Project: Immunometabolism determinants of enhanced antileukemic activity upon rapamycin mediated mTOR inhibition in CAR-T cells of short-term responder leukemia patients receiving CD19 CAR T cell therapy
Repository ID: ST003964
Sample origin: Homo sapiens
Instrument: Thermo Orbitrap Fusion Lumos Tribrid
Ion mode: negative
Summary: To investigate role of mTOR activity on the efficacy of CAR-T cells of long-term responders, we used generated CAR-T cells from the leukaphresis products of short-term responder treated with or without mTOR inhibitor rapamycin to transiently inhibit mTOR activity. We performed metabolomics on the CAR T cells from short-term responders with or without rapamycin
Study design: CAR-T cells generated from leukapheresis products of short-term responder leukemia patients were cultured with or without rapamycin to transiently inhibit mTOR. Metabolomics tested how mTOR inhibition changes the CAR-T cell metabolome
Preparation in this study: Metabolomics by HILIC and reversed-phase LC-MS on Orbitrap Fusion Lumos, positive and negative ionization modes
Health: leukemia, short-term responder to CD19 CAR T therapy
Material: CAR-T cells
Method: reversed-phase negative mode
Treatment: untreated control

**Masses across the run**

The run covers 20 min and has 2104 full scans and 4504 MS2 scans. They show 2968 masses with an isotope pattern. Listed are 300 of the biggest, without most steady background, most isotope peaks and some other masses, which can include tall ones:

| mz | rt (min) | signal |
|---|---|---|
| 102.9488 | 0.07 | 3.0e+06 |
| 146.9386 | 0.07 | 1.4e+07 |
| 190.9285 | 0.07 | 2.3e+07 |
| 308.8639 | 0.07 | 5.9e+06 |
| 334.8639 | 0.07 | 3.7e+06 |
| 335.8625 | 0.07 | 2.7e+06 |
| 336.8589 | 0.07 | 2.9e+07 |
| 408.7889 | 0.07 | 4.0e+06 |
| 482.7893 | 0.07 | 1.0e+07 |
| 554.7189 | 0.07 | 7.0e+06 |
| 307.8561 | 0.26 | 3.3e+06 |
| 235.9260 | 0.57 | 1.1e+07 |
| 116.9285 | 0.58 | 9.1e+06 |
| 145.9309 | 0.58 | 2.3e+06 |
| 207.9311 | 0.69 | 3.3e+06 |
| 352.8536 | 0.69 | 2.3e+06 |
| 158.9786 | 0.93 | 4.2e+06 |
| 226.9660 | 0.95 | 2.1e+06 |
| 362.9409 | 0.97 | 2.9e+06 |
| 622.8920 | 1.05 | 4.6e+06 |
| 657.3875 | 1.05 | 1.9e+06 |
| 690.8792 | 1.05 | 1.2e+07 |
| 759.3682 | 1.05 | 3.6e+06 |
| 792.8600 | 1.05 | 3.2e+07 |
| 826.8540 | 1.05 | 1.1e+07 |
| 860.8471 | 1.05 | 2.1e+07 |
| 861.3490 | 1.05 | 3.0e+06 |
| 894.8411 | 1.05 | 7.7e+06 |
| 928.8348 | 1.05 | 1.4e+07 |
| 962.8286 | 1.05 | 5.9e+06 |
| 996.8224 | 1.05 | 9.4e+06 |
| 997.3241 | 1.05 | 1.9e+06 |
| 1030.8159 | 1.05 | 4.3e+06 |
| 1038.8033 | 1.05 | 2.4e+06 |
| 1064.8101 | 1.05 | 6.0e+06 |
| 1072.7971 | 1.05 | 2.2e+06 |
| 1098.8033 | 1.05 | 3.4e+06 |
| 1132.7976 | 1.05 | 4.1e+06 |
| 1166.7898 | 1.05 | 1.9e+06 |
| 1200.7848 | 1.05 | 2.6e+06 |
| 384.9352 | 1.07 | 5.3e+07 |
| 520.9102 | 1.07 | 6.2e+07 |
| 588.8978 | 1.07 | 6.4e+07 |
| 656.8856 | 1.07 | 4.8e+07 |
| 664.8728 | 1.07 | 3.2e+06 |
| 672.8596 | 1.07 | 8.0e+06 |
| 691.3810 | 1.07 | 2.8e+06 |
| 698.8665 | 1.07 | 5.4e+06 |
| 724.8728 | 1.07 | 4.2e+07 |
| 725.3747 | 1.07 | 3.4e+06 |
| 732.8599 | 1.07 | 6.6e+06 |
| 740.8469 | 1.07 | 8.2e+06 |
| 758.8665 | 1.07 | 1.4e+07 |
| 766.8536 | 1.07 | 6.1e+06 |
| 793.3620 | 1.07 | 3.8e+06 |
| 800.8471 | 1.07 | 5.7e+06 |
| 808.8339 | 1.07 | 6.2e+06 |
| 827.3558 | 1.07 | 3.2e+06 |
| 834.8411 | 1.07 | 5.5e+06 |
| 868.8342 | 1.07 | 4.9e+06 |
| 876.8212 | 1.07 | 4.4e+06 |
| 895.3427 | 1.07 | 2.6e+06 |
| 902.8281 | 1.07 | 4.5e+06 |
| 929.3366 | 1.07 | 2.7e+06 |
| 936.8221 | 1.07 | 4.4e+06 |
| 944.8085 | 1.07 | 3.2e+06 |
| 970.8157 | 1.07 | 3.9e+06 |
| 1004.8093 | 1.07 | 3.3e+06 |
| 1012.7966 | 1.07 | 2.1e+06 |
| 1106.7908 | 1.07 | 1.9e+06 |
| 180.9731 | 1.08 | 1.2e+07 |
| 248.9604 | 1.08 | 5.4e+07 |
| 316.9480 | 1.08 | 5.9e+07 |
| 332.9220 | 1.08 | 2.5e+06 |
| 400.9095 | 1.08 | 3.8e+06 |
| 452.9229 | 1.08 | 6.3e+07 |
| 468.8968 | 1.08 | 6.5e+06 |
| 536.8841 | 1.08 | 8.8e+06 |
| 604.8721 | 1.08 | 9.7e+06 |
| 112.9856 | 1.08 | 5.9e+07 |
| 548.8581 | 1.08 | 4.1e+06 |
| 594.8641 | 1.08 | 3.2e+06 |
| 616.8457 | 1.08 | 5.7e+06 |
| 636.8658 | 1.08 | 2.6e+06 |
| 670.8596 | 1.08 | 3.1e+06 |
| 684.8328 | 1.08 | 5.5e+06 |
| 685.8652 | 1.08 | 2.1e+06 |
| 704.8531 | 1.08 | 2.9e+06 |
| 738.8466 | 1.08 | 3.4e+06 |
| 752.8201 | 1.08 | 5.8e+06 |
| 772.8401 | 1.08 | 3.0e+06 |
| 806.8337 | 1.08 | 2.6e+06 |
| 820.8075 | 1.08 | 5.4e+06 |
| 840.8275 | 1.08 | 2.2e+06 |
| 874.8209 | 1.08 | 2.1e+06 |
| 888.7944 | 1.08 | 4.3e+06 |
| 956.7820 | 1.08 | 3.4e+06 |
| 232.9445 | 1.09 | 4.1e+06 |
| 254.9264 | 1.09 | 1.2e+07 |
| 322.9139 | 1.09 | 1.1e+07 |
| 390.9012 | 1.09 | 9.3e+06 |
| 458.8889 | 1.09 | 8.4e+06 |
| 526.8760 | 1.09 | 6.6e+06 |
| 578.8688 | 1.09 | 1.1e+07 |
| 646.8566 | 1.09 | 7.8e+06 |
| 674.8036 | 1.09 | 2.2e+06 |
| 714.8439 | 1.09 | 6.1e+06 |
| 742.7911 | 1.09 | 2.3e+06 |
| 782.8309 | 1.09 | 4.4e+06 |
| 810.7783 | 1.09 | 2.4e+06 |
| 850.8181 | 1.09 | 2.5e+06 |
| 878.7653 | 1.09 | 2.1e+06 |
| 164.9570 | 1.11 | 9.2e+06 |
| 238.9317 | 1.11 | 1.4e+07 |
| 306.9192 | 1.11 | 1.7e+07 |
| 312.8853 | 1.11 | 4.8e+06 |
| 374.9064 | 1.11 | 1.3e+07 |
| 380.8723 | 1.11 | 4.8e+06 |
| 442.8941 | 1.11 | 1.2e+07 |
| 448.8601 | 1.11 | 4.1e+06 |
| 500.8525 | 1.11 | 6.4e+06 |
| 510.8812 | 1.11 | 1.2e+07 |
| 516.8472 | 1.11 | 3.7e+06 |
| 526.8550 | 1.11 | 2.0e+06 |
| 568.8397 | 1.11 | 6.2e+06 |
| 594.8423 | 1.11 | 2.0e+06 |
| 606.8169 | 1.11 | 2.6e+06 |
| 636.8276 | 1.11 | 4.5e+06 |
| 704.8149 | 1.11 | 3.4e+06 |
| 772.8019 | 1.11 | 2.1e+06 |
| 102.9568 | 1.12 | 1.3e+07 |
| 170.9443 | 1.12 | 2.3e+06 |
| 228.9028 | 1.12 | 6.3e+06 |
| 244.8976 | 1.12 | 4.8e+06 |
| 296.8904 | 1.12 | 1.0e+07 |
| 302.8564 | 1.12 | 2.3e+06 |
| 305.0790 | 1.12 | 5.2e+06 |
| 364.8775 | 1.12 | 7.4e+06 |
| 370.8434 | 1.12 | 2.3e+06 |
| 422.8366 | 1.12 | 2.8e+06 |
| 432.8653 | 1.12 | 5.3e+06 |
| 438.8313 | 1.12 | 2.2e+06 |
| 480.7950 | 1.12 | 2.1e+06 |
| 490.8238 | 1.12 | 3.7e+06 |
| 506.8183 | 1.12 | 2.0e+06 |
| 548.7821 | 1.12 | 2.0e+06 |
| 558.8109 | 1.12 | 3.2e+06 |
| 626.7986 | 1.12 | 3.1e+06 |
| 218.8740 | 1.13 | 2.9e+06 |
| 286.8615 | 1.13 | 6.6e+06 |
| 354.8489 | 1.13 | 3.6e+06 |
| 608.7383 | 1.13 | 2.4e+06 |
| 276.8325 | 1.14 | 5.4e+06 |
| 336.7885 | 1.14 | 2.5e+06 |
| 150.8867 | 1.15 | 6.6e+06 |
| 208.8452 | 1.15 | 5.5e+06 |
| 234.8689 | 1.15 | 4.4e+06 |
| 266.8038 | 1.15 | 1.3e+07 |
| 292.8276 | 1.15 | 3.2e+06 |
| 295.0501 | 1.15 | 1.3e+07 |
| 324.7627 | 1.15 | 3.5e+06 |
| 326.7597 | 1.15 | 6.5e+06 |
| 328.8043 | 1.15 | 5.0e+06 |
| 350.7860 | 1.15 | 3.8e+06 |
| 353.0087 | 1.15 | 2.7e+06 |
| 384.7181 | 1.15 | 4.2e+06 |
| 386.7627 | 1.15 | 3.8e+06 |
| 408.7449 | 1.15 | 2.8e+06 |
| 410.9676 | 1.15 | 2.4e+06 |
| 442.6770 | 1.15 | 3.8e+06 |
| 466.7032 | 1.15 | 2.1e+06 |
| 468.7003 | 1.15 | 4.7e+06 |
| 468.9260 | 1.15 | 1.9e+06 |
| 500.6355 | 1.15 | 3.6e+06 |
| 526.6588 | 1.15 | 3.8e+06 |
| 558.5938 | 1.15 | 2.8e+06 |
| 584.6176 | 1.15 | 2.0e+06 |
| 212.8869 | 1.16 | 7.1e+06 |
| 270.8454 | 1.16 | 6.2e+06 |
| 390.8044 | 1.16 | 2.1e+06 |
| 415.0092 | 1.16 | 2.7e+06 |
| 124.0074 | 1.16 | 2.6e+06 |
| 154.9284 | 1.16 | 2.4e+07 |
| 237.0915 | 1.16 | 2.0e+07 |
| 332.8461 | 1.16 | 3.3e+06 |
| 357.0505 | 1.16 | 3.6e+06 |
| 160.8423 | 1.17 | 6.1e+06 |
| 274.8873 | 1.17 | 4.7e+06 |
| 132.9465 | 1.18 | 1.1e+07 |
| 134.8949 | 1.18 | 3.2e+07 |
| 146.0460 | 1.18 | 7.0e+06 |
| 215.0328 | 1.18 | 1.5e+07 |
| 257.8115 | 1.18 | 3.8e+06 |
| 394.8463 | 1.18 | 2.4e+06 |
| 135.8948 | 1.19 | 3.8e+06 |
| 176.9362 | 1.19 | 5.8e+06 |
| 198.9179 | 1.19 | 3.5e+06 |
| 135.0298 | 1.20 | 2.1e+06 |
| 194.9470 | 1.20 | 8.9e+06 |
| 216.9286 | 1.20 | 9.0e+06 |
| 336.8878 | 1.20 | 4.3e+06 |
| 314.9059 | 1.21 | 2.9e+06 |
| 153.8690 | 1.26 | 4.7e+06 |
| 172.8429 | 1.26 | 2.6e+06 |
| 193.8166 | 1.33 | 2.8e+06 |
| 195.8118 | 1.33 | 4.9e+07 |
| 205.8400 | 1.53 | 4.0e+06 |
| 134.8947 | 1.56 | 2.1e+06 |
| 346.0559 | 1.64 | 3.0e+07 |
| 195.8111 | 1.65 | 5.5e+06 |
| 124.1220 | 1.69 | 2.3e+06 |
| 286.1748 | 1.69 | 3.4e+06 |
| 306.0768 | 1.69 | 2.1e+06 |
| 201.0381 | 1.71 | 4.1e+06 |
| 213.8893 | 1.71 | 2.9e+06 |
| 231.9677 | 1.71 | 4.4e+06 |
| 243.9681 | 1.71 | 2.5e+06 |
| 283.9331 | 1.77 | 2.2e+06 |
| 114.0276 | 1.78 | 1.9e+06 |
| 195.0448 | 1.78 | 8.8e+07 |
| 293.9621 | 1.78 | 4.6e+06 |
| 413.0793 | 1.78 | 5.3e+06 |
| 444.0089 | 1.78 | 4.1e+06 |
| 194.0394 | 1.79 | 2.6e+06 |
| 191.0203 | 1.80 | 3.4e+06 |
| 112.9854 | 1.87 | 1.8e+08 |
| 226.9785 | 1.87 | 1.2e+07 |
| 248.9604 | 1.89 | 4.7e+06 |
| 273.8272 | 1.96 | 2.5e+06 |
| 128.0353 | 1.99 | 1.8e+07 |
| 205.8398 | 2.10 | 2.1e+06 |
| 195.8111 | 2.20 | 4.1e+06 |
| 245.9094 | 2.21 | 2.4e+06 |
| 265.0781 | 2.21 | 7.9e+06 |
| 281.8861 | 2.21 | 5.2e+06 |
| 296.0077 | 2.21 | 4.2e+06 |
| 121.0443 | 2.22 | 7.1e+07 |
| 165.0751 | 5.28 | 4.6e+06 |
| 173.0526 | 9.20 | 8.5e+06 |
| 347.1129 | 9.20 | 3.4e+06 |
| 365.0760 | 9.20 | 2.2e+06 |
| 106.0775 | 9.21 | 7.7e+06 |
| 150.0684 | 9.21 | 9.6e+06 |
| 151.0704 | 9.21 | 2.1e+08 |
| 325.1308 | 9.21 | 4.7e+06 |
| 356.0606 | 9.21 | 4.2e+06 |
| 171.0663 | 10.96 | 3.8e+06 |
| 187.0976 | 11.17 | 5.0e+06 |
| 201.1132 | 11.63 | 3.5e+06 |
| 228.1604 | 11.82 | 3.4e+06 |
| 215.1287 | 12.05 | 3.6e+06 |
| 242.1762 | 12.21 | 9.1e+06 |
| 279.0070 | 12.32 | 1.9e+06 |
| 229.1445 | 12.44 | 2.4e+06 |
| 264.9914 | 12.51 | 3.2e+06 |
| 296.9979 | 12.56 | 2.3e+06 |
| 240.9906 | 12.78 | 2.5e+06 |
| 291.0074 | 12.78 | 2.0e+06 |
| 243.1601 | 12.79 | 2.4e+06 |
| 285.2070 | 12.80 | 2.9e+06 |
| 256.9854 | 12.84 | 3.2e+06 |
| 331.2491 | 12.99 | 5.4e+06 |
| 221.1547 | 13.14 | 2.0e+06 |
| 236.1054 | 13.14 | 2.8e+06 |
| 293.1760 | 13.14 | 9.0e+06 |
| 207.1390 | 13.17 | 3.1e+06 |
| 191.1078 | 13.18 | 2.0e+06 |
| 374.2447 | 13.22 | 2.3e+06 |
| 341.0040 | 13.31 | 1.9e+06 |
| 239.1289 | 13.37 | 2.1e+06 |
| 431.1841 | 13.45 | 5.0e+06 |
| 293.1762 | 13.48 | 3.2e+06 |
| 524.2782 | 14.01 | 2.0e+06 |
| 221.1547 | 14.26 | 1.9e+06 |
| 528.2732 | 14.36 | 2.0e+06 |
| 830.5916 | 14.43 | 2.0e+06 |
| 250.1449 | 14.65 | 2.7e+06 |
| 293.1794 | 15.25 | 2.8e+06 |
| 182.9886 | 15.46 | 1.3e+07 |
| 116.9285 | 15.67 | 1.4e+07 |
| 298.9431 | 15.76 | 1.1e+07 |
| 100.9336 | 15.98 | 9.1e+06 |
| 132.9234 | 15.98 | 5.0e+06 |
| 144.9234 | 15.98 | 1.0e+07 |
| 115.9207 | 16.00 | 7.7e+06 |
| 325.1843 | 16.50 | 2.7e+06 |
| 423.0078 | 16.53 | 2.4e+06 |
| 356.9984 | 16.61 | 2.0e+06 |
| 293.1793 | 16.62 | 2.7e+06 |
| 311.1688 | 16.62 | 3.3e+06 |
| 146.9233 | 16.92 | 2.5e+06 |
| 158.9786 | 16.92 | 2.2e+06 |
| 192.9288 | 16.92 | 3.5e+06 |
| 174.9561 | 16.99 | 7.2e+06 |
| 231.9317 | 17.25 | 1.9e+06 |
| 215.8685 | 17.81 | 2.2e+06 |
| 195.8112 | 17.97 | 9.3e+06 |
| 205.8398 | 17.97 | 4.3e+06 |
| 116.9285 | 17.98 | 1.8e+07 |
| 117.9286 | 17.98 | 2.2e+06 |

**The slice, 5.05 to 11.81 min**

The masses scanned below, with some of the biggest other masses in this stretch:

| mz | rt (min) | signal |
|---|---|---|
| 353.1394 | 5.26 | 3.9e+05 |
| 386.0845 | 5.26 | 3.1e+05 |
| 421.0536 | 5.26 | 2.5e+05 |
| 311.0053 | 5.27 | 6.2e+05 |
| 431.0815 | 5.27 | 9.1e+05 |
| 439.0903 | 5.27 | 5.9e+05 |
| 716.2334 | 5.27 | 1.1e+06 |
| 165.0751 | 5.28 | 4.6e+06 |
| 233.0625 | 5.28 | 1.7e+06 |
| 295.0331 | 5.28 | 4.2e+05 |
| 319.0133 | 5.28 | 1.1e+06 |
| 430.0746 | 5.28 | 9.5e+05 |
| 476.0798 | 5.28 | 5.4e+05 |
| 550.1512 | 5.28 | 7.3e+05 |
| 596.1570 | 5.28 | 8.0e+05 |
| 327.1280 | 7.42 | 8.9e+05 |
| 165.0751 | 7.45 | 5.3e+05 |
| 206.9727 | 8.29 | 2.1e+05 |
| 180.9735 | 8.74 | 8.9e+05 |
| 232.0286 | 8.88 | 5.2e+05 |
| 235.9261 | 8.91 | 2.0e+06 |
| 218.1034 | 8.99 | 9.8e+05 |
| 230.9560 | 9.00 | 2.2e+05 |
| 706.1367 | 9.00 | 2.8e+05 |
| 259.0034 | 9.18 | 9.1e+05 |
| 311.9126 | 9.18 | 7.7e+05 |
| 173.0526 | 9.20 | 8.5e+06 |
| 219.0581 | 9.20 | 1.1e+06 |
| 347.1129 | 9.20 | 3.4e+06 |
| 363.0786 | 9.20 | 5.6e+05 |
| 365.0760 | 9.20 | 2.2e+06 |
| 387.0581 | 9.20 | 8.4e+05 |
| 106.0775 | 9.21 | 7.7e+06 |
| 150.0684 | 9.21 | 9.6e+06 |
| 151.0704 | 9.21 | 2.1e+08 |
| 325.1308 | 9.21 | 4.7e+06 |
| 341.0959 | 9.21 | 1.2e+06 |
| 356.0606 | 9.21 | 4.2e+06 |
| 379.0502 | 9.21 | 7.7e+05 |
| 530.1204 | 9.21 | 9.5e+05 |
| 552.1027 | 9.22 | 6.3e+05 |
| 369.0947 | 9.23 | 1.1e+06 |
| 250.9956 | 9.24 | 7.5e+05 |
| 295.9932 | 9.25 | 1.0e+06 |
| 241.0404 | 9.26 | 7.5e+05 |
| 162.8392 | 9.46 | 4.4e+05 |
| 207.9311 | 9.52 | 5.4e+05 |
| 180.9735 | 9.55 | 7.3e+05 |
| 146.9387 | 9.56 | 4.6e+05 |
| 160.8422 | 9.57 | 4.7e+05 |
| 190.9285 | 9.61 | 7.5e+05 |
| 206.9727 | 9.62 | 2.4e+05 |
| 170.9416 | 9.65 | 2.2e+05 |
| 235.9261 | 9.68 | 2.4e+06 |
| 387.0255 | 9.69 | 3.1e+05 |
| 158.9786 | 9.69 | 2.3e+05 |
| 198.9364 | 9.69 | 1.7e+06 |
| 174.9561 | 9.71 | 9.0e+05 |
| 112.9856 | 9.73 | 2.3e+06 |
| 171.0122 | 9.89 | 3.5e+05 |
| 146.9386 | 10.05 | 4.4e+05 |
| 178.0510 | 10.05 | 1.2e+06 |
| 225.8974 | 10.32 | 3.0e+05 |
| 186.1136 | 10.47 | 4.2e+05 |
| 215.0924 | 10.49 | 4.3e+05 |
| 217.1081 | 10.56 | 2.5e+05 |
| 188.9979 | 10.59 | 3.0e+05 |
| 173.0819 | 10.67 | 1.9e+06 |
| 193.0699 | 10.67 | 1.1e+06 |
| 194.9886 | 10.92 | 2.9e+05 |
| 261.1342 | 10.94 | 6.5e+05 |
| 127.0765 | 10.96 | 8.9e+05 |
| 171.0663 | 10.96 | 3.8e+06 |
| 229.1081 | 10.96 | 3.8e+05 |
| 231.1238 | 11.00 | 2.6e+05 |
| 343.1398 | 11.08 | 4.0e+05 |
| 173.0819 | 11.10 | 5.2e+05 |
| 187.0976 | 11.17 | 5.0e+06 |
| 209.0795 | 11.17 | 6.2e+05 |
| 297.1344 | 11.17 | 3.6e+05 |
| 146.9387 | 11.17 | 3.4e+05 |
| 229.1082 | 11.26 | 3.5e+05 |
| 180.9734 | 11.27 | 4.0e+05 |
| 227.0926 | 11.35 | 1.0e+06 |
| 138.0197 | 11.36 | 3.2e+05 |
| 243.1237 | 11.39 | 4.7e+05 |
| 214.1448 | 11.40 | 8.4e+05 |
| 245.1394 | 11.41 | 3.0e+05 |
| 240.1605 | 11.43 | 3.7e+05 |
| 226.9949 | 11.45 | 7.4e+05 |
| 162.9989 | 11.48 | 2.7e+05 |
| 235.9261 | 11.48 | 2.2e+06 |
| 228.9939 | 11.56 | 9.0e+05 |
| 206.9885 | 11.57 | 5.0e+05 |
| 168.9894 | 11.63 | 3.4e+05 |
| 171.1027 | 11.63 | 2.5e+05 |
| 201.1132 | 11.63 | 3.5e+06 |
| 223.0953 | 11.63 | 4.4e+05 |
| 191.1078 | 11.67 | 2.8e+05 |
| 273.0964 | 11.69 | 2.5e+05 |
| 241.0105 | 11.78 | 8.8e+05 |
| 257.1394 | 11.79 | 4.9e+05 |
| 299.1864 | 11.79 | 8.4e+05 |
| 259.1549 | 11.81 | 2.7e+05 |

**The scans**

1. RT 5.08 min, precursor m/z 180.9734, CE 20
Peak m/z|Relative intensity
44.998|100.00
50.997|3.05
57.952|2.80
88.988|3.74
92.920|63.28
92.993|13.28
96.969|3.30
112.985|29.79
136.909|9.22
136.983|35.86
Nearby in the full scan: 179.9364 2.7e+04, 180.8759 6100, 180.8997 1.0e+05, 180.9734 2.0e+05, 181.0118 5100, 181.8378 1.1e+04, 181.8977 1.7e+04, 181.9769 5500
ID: Likely inorganic or metal-containing ion. Estimated probability 0.80.

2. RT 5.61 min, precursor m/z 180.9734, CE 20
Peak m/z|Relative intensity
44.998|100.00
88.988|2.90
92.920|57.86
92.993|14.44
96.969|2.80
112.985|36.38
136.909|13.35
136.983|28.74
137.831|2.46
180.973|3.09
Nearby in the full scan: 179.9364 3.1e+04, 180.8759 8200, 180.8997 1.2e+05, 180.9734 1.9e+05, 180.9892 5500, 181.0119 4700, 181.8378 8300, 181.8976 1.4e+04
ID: Likely inorganic or metal-containing ion. Estimated probability 0.80.

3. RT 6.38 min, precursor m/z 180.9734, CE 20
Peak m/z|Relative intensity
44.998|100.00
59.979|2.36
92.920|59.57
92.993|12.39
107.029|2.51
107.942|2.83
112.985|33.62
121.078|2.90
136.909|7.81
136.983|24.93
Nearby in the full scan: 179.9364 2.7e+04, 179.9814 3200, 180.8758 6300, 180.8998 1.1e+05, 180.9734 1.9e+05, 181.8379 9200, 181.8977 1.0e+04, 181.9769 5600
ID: Likely inorganic or metal-containing ion. Estimated probability 0.80.

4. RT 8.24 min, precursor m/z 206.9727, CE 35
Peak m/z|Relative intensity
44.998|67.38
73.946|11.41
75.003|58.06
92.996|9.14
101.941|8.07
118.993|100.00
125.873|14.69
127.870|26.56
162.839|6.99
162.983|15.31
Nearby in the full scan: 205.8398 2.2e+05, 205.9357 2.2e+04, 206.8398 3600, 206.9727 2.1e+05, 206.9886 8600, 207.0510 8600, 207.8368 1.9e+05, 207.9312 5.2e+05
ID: Likely inorganic or metal-containing ion. This scan alone may not settle the call. Estimated probability 0.78.

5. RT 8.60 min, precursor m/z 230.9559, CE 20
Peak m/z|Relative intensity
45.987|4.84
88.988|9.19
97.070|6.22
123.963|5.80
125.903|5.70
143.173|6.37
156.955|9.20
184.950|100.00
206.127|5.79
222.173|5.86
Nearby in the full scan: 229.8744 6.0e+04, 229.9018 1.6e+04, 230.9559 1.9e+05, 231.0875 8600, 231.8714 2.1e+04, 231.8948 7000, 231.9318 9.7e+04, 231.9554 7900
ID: Likely inorganic or metal-containing ion. Estimated probability 0.65.

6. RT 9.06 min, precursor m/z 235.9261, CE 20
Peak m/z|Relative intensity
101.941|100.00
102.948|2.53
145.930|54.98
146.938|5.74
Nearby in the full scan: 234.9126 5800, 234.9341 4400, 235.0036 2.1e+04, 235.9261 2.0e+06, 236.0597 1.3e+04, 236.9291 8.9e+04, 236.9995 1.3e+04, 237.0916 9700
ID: Likely inorganic or metal-containing ion. Estimated probability 0.80.

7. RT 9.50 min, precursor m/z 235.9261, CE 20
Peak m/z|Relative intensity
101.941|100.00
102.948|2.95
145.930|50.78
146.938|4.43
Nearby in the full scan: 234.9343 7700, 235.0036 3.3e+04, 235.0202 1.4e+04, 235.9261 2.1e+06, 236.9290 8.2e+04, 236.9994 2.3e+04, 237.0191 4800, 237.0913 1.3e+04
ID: Likely inorganic or metal-containing ion. Estimated probability 0.80.

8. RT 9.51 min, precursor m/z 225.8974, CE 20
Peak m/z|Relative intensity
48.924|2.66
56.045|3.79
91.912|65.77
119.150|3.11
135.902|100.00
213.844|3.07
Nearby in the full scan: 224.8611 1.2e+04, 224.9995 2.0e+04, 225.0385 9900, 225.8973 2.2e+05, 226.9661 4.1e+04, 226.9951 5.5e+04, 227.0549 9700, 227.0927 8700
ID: Likely inorganic or metal-containing ion. This scan alone may not settle the call. Estimated probability 0.78.

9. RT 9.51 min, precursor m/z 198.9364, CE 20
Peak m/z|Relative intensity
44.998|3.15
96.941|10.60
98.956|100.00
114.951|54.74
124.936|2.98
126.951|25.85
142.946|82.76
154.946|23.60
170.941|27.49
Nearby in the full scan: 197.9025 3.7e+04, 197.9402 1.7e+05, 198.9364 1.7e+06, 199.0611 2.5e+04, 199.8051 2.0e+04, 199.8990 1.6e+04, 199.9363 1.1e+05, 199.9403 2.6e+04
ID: Likely inorganic or metal-containing ion. Estimated probability 0.80.

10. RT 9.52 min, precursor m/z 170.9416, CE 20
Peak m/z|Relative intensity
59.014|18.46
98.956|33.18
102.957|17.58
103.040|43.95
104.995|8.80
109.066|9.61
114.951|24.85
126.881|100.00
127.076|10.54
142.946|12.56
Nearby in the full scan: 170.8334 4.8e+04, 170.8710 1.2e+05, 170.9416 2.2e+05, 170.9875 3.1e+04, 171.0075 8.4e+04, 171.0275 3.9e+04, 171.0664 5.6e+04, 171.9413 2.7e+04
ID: Likely inorganic or metal-containing ion. Estimated probability 0.80. The spectrum may be mixed.

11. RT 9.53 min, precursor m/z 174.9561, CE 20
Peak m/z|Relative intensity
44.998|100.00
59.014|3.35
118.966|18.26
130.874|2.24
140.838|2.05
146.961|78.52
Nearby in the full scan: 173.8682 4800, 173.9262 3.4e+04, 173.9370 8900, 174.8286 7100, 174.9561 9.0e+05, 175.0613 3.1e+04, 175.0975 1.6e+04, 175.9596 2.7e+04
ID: Likely inorganic or metal-containing ion. Estimated probability 0.80.

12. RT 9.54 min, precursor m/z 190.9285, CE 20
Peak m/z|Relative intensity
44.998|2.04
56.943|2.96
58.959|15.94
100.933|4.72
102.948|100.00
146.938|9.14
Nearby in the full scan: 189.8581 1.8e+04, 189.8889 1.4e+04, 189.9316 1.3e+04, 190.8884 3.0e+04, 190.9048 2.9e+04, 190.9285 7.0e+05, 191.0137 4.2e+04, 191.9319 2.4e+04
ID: Likely inorganic or metal-containing ion. Estimated probability 0.80.

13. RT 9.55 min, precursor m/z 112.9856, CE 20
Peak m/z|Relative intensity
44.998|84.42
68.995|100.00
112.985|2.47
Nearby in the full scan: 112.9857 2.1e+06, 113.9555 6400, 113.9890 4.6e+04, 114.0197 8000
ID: [M-H]- of C2HF3O2, probably Trifluoroacetic acid, O=C(O)C(F)(F)F. Estimated probability 0.81.
Annotated peaks:
- 68.995 = CF3- (CO2 lost)
- 112.985 = C2F3O2- precursor
Structure candidates for C2HF3O2 [M-H]-, most likely first:
- Trifluoroacetic acid, O=C(O)C(F)(F)F (81%)
- other (19%)

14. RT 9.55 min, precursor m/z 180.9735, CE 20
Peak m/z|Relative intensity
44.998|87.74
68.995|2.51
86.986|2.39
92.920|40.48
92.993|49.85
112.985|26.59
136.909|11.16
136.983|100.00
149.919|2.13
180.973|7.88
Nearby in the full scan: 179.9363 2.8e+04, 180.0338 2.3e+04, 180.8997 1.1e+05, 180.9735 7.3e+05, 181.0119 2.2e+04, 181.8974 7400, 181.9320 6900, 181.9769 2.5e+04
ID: Likely inorganic or metal-containing ion. Estimated probability 0.80.

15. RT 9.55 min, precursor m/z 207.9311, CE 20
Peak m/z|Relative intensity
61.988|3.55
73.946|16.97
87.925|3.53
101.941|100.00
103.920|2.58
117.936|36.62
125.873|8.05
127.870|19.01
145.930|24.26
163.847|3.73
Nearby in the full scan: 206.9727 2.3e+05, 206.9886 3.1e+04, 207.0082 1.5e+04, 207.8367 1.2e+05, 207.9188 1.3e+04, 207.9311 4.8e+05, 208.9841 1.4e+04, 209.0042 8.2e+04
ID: Likely inorganic or metal-containing ion. Estimated probability 0.80.

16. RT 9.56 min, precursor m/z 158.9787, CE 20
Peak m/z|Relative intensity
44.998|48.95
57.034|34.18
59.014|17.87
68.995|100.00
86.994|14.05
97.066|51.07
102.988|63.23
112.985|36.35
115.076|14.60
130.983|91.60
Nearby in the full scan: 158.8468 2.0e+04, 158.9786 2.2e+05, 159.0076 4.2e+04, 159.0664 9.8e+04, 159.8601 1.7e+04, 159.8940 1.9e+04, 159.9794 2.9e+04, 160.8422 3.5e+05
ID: Likely magnesium adduct ion: MgC4H2NO3Na-. Estimated probability 0.52.

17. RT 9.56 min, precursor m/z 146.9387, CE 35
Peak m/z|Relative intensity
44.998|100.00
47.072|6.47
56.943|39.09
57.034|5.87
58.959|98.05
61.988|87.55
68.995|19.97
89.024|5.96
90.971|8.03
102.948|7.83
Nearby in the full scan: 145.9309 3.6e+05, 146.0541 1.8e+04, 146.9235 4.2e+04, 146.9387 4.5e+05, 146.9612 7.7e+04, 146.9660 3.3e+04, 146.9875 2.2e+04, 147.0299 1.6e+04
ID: No confident formula. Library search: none.

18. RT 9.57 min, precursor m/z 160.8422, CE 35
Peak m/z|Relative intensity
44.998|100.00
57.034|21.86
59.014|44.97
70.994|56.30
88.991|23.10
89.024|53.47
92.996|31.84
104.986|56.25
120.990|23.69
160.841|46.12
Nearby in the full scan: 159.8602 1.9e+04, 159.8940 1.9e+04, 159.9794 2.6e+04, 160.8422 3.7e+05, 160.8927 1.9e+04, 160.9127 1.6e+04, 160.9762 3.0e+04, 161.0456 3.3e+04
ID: No confident formula. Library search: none.

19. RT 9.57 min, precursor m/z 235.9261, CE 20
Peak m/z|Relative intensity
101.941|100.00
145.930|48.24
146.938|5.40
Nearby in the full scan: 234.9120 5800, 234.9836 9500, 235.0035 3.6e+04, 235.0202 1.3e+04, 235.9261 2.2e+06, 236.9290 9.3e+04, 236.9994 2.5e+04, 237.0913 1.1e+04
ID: Likely inorganic or metal-containing ion. Estimated probability 0.80.

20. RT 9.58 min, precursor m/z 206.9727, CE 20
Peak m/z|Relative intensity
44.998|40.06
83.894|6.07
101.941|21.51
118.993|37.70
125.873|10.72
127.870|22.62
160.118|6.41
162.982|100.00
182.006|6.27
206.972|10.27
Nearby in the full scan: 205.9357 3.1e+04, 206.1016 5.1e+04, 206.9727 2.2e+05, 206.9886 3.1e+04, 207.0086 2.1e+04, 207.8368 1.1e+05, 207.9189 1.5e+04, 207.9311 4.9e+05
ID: Likely inorganic or metal-containing ion. Estimated probability 0.80.

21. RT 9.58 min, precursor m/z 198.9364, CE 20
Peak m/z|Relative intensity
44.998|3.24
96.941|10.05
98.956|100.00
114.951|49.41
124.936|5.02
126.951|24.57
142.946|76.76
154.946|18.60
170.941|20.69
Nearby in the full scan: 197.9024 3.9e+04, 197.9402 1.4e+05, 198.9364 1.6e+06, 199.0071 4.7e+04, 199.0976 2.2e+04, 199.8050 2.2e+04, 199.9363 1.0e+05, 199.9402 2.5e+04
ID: Likely inorganic or metal-containing ion. Estimated probability 0.80.

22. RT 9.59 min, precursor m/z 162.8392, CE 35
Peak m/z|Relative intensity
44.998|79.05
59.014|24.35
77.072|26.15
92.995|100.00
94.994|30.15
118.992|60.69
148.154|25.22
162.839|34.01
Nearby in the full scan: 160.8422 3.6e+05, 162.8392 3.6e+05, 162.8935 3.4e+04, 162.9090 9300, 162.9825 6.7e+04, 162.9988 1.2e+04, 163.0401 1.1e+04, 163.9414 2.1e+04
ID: No confident formula. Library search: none.

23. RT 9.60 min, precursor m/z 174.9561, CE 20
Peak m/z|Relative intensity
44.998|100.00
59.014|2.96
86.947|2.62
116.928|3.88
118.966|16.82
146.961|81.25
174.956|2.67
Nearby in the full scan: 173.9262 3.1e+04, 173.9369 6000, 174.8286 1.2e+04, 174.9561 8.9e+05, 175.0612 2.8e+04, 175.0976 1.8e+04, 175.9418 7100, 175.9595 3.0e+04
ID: Likely inorganic or metal-containing ion. Estimated probability 0.80.

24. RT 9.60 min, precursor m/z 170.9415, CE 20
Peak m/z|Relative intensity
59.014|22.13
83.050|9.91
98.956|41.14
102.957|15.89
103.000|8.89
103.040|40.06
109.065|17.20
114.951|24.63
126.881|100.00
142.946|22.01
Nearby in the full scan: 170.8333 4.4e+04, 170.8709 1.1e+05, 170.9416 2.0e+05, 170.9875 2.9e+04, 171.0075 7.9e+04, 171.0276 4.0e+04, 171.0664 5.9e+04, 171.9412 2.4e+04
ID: Likely inorganic or metal-containing ion. Estimated probability 0.80. The spectrum may be mixed.

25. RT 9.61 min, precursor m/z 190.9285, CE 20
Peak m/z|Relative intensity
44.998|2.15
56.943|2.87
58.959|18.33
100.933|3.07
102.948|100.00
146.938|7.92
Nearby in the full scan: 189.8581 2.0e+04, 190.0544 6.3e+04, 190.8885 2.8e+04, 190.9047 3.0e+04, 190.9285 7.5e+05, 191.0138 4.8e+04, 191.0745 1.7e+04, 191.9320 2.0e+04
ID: Likely inorganic or metal-containing ion. Estimated probability 0.80.

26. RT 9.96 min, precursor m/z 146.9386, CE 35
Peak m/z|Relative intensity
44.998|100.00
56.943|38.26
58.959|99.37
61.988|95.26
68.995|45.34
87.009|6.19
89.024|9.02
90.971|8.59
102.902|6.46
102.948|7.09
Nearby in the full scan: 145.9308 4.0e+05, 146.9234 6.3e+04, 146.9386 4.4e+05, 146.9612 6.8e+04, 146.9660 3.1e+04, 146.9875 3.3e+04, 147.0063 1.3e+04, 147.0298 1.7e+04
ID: No confident formula. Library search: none.

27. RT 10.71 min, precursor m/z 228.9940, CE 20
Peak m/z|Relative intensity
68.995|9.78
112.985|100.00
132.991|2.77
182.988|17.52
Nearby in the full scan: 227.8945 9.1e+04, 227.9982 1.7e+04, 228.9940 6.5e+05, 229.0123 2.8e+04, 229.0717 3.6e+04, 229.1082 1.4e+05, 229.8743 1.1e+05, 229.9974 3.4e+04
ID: Composition C4H3F6O4-; not identified further. Estimated probability 0.99.
Annotated peaks:
- 68.995 = CF3-
- 112.985 = C2F3O2-
- 182.988 = C3HF6O2- (CH2O2 lost)

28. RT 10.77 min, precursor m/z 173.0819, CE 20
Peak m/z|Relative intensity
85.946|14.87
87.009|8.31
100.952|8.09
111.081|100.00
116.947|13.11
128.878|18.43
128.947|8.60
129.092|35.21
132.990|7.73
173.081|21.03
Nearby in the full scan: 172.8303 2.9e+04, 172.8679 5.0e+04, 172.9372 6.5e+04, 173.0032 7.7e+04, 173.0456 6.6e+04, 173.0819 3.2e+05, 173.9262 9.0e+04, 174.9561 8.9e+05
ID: Composition C8H13O4-; not identified further. Estimated probability 1.00.
Annotated peaks:
- 87.009 = C3H3O3- (C5H10O lost)
- 111.081 = C7H11O- (CH2O3 lost)
- 129.092 = C7H13O2- (CO2 lost)
- 173.081 = C8H13O4- precursor

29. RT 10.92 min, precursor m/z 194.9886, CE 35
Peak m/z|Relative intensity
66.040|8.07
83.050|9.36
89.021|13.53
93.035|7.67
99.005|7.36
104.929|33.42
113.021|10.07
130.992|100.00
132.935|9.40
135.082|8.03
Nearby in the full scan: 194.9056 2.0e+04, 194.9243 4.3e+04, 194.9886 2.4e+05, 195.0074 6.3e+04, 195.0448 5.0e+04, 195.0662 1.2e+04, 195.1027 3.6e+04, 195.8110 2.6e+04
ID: Composition C4HF6O2-; not identified further. Estimated probability 0.92.
Annotated peaks:
- 130.992 = C3F5- (CHFO2 lost)

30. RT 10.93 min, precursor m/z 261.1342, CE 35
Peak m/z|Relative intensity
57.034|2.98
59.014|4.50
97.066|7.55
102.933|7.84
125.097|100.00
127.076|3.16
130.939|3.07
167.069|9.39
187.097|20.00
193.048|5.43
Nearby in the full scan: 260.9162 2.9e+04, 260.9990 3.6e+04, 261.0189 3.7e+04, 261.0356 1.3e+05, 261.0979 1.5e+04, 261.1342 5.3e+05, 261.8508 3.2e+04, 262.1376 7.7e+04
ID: Composition C12H21O6-; not identified further. Estimated probability 1.00.
Annotated peaks:
- 59.014 = C2H3O2-
- 97.066 = C6H9O-
- 125.097 = C8H13O-
- 187.097 = C9H15O4- (C3H6O2 lost)

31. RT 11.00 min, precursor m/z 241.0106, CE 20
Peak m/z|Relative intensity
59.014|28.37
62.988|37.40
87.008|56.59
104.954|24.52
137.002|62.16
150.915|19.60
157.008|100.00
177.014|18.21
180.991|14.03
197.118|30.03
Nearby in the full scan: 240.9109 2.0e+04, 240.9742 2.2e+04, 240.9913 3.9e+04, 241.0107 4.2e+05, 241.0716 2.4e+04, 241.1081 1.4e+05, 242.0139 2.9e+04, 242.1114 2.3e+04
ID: Composition C6H4F7O2-; not identified further. Estimated probability 0.99.
Annotated peaks:
- 59.014 = C2H3O2-
- 62.988 = CFO2-
- 137.002 = C5HF4-
- 157.008 = C5H2F5- (CH2F2O2 lost)
- 177.014 = C5H3F6- (CHFO2 lost)

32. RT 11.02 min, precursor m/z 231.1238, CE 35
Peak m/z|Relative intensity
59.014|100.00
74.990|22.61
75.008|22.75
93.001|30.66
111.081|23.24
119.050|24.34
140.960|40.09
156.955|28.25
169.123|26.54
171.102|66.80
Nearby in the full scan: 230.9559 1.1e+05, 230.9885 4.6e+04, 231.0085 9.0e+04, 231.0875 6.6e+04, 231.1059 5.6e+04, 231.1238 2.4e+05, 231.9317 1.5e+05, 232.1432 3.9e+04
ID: Composition C11H19O5-; not identified further. Estimated probability 1.00.
Annotated peaks:
- 59.014 = C2H3O2-
- 75.008 = C2H3O3-
- 111.081 = C7H11O-
- 119.050 = C8H7O-
- 169.123 = C10H17O2- (CH2O3 lost)
- 171.102 = C9H15O3- (C2H4O2 lost)

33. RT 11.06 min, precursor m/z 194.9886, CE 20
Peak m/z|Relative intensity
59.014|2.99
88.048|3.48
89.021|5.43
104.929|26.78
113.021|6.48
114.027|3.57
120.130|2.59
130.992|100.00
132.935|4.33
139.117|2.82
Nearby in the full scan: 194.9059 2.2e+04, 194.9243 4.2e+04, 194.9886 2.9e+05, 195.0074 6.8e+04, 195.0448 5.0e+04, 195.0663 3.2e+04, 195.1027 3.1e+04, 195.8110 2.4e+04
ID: C4HF6O2-; most likely C4H2F6O2 as [M-H]-. No structure assigned. Estimated probability 0.91.
Annotated peaks:
- 130.992 = C3F5- (CHFO2 lost)
Structure candidates for C4H2F6O2 [M-H]-, most likely first:
- 3,3,3-trifluoro-2-(trifluoromethyl)propanoic acid, O=C(O)C(C(F)(F)F)C(F)(F)F (40%)
- 2,2,3,3,4,4-hexafluorobutanoic acid, O=C(O)C(F)(F)C(F)(F)C(F)F (3%)
- other (57%)

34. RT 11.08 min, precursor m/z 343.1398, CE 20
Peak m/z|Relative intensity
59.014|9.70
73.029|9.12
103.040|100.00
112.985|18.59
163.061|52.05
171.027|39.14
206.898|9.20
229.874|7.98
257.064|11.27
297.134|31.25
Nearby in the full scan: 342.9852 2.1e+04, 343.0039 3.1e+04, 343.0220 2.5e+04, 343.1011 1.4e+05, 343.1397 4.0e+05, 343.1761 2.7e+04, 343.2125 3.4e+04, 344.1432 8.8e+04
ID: Composition C16H23O8-; not identified further. Estimated probability 0.98.
Annotated peaks:
- 59.014 = C2H3O2-
- 73.029 = C3H5O2-
- 103.040 = C4H7O3-
- 163.061 = C6H11O5-
- 297.134 = C15H21O6- (CH2O2 lost)

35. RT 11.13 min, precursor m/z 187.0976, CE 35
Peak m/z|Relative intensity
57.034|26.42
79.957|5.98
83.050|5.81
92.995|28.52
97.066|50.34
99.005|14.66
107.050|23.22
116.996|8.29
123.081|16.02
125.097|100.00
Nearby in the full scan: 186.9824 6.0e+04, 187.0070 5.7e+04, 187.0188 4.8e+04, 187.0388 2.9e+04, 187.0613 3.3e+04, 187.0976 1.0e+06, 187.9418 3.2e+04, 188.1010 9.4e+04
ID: C9H15O4-; most likely C9H16O4 as [M-H]-. No structure assigned. Estimated probability 0.99.
Annotated peaks:
- 57.034 = C3H5O-
- 83.050 = C5H7O-
- 97.066 = C6H9O- (C3H6O3 lost)
- 107.050 = C7H7O-
- 123.081 = C8H11O- (CH2O2 + H2O lost)
- 125.097 = C8H13O- (CH2O3 lost)

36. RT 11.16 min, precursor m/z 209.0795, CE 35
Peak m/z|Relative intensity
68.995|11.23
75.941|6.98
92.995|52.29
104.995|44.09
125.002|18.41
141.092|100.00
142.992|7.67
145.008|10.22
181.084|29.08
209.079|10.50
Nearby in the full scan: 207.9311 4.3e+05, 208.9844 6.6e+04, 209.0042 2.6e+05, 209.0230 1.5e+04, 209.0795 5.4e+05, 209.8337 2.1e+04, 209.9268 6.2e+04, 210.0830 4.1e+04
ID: Elutes with scan 35, and together they fit one molecule, C9H16O4, as [M-H]- there and [M+Na-2H]- here. The ion is then C9H14NaO4-.
Annotated peaks:
- 68.995 = CH2NaO2-
- 92.995 = C3H2NaO2-
- 104.995 = C4H2NaO2-
- 141.092 = C8H13O2- (CHNaO2 lost)
- 181.084 = C8H14NaO3- (CO lost)
- 209.079 = C9H14NaO4- precursor

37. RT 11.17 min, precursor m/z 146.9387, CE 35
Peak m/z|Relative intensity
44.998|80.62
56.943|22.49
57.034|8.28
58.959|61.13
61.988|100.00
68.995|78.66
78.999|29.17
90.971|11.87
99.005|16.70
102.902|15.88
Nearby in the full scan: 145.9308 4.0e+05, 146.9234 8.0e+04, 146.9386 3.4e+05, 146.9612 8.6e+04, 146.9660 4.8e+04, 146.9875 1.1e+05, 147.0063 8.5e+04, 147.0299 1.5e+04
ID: No confident formula. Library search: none. The spectrum may be mixed.

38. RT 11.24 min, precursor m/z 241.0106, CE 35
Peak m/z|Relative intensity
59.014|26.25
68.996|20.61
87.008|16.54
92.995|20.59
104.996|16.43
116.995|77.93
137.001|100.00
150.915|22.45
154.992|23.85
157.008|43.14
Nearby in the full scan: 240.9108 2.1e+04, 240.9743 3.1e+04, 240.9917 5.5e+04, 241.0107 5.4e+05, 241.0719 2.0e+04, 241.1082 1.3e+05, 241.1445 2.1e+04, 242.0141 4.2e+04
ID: Composition C6H4F7O2-; not identified further. Estimated probability 1.00.
Annotated peaks:
- 59.014 = C2H3O2-
- 68.996 = CF3-
- 92.995 = C3F3-
- 104.996 = C4F3-
- 116.995 = C5F3-
- 137.001 = C5HF4-
- 154.992 = C5F5-
- 157.008 = C5H2F5- (CH2F2O2 lost)

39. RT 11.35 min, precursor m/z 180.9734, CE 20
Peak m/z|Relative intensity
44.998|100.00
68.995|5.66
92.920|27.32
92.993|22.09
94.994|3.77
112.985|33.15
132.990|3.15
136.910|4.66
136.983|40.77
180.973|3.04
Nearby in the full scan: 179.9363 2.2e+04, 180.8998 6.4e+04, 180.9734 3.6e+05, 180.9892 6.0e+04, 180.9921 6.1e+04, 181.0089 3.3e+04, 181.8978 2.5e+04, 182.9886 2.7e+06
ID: Likely inorganic or metal-containing ion. Estimated probability 0.80.

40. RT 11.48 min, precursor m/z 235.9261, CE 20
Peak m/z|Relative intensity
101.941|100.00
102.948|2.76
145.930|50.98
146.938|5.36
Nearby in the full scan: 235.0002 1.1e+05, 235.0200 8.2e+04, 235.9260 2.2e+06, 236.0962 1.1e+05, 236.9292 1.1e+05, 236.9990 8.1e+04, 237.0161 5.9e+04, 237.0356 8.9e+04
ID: Likely inorganic or metal-containing ion. Estimated probability 0.80.

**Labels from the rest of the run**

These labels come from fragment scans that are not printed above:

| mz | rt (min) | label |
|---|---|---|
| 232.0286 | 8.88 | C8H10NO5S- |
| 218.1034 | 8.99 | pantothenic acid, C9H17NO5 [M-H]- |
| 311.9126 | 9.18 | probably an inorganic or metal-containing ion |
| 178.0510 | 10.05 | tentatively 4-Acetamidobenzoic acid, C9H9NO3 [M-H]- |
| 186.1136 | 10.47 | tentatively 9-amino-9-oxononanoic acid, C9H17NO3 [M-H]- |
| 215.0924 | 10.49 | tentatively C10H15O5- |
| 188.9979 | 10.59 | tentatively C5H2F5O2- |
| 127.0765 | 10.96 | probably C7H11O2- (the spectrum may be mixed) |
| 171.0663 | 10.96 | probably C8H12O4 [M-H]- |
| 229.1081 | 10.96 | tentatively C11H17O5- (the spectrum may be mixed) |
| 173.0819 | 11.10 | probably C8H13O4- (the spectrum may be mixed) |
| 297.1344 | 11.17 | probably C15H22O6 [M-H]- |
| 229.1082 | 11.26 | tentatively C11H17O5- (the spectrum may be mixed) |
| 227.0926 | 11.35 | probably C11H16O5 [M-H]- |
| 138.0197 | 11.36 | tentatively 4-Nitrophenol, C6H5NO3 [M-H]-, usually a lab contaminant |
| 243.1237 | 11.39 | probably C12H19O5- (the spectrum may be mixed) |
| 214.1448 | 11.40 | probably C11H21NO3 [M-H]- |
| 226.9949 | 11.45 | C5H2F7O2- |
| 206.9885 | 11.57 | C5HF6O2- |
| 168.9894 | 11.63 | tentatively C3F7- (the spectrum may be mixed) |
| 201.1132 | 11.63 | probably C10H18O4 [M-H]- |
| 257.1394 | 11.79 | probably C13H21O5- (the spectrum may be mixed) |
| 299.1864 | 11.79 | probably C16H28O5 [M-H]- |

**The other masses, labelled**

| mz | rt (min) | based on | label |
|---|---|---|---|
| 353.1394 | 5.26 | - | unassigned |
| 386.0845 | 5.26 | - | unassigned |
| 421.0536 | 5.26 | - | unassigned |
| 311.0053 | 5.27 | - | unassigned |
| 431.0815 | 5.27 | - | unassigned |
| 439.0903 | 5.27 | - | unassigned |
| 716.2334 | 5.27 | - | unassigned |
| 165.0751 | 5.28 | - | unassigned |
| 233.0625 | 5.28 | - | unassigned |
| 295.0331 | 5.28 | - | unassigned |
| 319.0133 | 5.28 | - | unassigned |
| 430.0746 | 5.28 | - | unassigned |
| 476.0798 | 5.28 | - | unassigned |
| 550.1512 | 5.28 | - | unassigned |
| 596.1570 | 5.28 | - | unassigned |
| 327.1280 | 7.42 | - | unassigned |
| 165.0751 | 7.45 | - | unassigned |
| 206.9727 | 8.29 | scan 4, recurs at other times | probably an inorganic or metal-containing ion (perhaps background, or a peak's tail) |
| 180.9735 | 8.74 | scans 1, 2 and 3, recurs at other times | probably an inorganic or metal-containing ion (perhaps background, or a peak's tail) |
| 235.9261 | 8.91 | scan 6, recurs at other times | probably an inorganic or metal-containing ion (perhaps background, or a peak's tail) |
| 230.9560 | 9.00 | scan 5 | probably an inorganic or metal-containing ion |
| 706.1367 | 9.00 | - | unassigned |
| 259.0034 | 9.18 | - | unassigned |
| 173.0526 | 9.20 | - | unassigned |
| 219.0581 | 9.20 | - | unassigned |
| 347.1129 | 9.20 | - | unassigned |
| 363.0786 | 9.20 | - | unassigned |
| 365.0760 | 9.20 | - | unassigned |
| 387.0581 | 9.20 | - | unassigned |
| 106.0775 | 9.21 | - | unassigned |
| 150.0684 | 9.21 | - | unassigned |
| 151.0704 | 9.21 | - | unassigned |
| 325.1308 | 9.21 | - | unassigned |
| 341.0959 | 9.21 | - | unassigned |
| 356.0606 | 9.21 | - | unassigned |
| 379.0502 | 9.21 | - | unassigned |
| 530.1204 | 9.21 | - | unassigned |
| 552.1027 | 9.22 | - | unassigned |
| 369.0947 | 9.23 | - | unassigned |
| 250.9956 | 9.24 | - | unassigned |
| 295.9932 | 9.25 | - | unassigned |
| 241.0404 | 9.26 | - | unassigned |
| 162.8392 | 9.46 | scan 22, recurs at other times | unassigned (perhaps background, or a peak's tail) |
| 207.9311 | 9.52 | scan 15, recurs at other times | probably an inorganic or metal-containing ion (perhaps background, or a peak's tail) |
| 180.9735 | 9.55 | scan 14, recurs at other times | probably an inorganic or metal-containing ion (perhaps background, or a peak's tail) |
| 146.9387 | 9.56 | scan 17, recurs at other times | unassigned (perhaps background, or a peak's tail) |
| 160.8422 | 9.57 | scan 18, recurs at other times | unassigned (perhaps background, or a peak's tail) |
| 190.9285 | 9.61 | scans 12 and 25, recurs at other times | probably an inorganic or metal-containing ion (perhaps background, or a peak's tail) |
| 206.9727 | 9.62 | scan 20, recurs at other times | probably an inorganic or metal-containing ion (perhaps background, or a peak's tail) |
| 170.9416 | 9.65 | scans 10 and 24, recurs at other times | probably an inorganic or metal-containing ion (perhaps background, or a peak's tail) |
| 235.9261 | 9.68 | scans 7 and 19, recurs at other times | probably an inorganic or metal-containing ion (perhaps background, or a peak's tail) |
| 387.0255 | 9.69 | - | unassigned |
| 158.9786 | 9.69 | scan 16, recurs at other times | probably a magnesium adduct ion (perhaps background, or a peak's tail) |
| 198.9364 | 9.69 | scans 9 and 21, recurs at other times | probably an inorganic or metal-containing ion (perhaps background, or a peak's tail) |
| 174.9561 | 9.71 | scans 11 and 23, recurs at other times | probably an inorganic or metal-containing ion (perhaps background, or a peak's tail) |
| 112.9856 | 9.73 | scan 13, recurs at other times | likely Trifluoroacetic acid, C2HF3O2 [M-H]-, usually a lab contaminant (perhaps background, or a peak's tail) |
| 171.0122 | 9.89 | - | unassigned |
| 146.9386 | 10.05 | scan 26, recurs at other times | unassigned (perhaps background, or a peak's tail) |
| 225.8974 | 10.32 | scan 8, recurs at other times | probably an inorganic or metal-containing ion (perhaps background, or a peak's tail) |
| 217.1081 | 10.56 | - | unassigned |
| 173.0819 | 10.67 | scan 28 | C8H13O4- |
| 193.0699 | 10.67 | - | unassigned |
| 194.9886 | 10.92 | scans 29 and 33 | probably C4H2F6O2 [M-H]- |
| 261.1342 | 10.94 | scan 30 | C12H21O6- |
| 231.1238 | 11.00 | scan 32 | C11H19O5- |
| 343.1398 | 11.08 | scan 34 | C16H23O8- |
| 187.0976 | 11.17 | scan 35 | probably C9H16O4 [M-H]- |
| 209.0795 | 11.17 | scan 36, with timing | probably [M+Na-2H]- of the molecule that gives 187.0976 (C9H16O4) |
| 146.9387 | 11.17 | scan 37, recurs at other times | unassigned (perhaps background, or a peak's tail) |
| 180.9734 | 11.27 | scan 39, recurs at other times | probably an inorganic or metal-containing ion (perhaps background, or a peak's tail) |
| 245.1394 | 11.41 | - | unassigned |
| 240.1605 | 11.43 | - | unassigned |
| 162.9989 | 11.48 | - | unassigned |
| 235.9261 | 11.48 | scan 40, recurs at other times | probably an inorganic or metal-containing ion (perhaps background, or a peak's tail) |
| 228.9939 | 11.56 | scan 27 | C4H3F6O4- |
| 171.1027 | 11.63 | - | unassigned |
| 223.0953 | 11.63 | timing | probably [M+Na-2H]- of the molecule that gives 201.1132 (C10H18O4) |
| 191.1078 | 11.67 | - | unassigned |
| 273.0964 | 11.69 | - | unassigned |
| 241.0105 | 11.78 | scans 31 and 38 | C6H4F7O2- |
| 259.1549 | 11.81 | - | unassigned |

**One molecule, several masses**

- At 11.17 min, 2 masses probably come from one molecule, C9H16O4: 187.0976 [M-H]- and 209.0795 [M+Na-2H]-.
- At 11.63 min, 2 masses probably come from one molecule, C10H18O4: 201.1132 [M-H]- and 223.0953 [M+Na-2H]-.